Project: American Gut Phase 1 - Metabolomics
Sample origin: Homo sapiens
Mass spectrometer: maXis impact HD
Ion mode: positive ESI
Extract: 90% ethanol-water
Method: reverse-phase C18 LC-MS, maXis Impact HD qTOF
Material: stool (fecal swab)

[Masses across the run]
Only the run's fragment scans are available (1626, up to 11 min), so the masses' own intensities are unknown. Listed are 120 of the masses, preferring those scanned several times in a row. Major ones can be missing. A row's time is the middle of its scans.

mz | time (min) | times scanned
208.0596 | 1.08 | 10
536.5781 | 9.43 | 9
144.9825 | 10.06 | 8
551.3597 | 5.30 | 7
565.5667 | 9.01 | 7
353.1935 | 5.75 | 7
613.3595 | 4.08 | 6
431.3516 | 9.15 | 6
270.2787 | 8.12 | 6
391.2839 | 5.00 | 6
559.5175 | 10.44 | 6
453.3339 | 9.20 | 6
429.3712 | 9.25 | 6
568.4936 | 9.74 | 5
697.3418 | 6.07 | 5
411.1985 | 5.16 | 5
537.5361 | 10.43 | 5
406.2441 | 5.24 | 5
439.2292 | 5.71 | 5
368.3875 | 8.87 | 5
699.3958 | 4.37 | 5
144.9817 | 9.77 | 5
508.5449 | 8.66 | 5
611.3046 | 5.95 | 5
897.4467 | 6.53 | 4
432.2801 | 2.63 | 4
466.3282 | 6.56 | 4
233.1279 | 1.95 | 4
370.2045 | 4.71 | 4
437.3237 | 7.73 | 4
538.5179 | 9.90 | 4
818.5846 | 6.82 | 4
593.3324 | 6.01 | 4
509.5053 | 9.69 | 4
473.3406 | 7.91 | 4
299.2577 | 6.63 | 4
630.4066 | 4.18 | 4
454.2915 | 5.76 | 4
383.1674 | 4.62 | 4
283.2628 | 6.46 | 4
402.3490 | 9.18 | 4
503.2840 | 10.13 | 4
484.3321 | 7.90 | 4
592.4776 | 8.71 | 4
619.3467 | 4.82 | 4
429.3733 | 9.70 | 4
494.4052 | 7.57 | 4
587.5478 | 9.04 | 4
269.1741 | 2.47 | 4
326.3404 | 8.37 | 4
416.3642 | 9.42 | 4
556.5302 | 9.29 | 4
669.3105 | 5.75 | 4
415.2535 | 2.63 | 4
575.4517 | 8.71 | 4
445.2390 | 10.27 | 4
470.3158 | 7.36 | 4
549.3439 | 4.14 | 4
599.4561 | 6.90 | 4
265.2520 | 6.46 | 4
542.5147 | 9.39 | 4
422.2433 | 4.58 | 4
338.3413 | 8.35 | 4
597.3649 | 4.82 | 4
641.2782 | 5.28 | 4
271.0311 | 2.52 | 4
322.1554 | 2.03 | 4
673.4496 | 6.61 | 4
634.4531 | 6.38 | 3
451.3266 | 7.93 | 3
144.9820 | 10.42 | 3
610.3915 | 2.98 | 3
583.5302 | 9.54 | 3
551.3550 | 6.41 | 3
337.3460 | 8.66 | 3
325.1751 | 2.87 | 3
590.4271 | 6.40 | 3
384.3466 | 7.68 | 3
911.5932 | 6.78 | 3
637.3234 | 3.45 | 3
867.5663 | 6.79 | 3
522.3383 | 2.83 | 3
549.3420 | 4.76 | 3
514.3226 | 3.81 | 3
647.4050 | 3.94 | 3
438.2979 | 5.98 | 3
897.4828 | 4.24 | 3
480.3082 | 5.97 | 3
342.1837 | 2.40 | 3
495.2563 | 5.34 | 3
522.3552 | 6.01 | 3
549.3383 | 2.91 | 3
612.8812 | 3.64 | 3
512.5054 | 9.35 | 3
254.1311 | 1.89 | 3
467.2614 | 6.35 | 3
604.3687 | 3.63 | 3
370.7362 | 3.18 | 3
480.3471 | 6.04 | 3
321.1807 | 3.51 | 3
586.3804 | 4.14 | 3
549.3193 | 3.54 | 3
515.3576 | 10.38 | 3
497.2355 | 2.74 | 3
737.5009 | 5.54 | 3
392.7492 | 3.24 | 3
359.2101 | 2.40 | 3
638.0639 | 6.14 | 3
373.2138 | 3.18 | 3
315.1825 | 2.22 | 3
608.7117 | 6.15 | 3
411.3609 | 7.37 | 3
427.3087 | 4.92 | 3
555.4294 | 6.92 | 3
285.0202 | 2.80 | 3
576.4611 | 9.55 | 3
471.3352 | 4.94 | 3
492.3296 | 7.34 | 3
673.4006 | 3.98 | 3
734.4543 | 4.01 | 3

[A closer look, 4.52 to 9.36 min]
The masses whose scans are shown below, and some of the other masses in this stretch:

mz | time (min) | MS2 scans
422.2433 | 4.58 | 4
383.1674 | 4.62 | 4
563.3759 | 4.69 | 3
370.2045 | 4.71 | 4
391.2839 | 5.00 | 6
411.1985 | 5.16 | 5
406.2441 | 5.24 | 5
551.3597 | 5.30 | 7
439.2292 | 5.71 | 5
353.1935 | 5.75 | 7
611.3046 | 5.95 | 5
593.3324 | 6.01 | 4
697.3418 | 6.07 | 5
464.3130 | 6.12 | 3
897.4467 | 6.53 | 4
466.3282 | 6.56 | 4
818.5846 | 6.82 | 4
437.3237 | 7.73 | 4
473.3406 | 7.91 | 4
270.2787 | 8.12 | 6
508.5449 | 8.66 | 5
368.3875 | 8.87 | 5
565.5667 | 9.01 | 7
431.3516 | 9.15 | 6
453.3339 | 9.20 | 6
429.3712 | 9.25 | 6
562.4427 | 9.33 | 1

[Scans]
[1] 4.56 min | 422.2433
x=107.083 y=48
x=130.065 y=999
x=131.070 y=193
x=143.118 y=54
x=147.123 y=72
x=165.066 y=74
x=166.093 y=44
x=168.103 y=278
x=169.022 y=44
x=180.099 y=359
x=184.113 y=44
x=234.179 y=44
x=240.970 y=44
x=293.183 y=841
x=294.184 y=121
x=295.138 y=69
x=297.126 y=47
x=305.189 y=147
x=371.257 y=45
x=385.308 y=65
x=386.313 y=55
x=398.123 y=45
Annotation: Ion C25H32N3O3+, likely [M+H]+ of C25H31N3O3; structure open.

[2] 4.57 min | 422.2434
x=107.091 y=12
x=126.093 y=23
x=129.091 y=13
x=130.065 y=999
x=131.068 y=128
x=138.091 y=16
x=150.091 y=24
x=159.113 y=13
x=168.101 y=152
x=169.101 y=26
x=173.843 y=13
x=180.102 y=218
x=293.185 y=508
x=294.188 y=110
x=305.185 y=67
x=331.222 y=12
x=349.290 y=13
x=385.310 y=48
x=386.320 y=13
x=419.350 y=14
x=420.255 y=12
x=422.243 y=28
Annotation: Ion C25H32N3O3+, likely [M+H]+ of C25H31N3O3; structure open. Estimated probability 0.88.
Peak assignments: 422.243 C25H32N3O3+ precursor; 305.185 C17H25N2O3+ (loss of C8H7N); 293.185 C16H25N2O3+ (loss of C9H7N); 180.102 C10H14NO2+; 168.101 C9H14NO2+; 130.065 C9H8N+

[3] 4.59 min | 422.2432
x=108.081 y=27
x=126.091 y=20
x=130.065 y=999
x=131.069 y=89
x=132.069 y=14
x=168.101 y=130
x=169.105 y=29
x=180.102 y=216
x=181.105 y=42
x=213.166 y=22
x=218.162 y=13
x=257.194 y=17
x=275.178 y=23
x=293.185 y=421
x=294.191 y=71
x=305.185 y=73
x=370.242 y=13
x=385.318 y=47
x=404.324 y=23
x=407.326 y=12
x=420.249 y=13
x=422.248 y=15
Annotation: Ion C25H32N3O3+, likely [M+H]+ of C25H31N3O3; structure open. Estimated probability 0.88.
Peak assignments: 305.185 C17H25N2O3+ (loss of C8H7N); 293.185 C16H25N2O3+ (loss of C9H7N); 180.102 C10H14NO2+; 168.101 C9H14NO2+; 130.065 C9H8N+

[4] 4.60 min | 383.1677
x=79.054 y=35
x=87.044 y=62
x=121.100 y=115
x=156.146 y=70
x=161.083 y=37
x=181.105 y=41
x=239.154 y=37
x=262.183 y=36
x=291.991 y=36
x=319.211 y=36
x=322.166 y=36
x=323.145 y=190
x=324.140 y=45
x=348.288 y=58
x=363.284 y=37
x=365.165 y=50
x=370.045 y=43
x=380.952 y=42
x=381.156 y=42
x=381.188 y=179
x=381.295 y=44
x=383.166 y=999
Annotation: Tentative composition C17H28NaO8+.

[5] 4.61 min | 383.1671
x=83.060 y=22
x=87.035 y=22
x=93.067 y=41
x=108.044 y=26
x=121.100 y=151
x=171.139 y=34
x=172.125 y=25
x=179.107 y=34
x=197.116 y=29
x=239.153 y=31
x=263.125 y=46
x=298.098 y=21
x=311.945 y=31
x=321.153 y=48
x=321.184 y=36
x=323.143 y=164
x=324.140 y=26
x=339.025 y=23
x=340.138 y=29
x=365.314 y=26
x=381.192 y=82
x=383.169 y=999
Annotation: Tentative composition C17H28NaO8+.

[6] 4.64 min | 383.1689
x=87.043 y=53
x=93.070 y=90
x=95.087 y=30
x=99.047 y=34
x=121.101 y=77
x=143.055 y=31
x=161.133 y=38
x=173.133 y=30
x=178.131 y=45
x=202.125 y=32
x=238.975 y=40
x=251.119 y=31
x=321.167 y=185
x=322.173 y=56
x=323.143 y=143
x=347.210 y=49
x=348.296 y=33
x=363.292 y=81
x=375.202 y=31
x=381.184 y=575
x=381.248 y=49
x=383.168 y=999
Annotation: Tentative composition C17H28NaO8+. This scan alone may not settle the call.

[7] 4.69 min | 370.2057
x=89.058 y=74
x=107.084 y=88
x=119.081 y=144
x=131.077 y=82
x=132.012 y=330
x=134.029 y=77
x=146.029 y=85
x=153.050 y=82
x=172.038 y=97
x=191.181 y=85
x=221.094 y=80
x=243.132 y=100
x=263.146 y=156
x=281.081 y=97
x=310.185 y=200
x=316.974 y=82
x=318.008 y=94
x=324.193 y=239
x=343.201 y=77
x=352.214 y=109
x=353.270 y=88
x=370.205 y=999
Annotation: Tentative composition C19H32NO4S+. This scan alone may not settle the call.

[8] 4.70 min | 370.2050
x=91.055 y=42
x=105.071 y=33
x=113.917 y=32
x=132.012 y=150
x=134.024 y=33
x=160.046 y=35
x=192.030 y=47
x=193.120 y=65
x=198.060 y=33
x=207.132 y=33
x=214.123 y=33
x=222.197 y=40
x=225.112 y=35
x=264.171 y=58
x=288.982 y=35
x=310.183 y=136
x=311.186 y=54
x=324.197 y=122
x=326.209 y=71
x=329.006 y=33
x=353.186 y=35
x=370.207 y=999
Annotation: Tentative composition C19H32NO4S+. This scan alone may not settle the call.

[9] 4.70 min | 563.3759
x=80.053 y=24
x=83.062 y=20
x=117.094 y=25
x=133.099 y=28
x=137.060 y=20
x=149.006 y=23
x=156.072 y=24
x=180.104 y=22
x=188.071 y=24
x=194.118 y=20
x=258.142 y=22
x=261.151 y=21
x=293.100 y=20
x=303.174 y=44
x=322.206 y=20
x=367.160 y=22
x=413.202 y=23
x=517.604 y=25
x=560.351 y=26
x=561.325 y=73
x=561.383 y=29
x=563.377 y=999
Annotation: Tentative composition C27H56NaO10+. This ion alone may not settle the call.

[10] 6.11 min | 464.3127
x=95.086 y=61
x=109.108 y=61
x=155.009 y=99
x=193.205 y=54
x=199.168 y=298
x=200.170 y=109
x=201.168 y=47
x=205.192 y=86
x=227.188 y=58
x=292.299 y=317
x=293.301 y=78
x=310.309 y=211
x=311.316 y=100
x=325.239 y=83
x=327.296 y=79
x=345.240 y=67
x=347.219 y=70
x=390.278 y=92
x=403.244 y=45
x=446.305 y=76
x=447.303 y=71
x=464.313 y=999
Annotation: Composition C23H47NO6P+; not identified further. Estimated probability 0.96.
Peak assignments: 464.313 C23H47NO6P+ precursor; 446.305 C23H45NO5P+ (loss of H2O); 390.278 C20H41NO4P+ (loss of C3H6O2); 345.240 C22H33O3+; 310.309 C20H40NO+ (loss of C3H7O5P); 292.299 C20H38N+ (loss of C3H9O6P); 199.168 C12H23O2+; 155.009 C3H8O5P+; 95.086 C7H11+

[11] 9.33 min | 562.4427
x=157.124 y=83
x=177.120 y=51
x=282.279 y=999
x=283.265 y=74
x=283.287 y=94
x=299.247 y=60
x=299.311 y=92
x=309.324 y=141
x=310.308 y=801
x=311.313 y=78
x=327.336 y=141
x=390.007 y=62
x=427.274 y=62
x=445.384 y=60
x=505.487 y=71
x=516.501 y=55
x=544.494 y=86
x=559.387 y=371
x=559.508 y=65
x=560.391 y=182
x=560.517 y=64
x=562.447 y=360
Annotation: Ion C32H61NNaO5+, likely [M+Na]+ of C32H61NO5; structure open. Estimated probability 0.90. Likely class: Carboxylic acids and derivatives. This ion alone may not settle the call.
Peak assignments: 562.447 C32H61NNaO5+ precursor; 310.308 C20H40NO+; 282.279 C18H36NO+

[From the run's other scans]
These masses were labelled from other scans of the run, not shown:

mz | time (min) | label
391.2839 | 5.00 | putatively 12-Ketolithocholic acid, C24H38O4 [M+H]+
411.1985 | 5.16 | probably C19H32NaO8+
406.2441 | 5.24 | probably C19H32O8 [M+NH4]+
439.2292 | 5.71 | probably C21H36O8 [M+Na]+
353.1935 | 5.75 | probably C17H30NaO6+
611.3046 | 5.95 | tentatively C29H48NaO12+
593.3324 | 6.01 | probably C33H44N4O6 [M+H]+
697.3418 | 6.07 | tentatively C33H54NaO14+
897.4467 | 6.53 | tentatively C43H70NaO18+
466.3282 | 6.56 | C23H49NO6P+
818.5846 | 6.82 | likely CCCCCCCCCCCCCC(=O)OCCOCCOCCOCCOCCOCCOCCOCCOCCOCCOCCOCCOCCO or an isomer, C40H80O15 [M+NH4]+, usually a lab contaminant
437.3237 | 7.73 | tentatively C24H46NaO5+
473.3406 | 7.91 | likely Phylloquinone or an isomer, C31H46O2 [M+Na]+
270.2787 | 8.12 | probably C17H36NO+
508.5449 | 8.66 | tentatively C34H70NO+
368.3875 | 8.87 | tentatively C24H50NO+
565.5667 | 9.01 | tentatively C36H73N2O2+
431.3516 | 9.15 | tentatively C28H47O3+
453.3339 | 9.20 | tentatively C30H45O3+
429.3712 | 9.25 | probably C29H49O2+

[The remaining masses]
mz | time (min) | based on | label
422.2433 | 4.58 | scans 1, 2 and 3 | probably C25H31N3O3 [M+H]+
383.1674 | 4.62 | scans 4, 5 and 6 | tentatively C17H28NaO8+
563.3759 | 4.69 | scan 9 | tentatively C27H56NaO10+
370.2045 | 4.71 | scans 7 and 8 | tentatively C19H32NO4S+
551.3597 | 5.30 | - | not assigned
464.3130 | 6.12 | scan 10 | C23H47NO6P+
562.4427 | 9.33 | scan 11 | probably C32H61NO5 [M+Na]+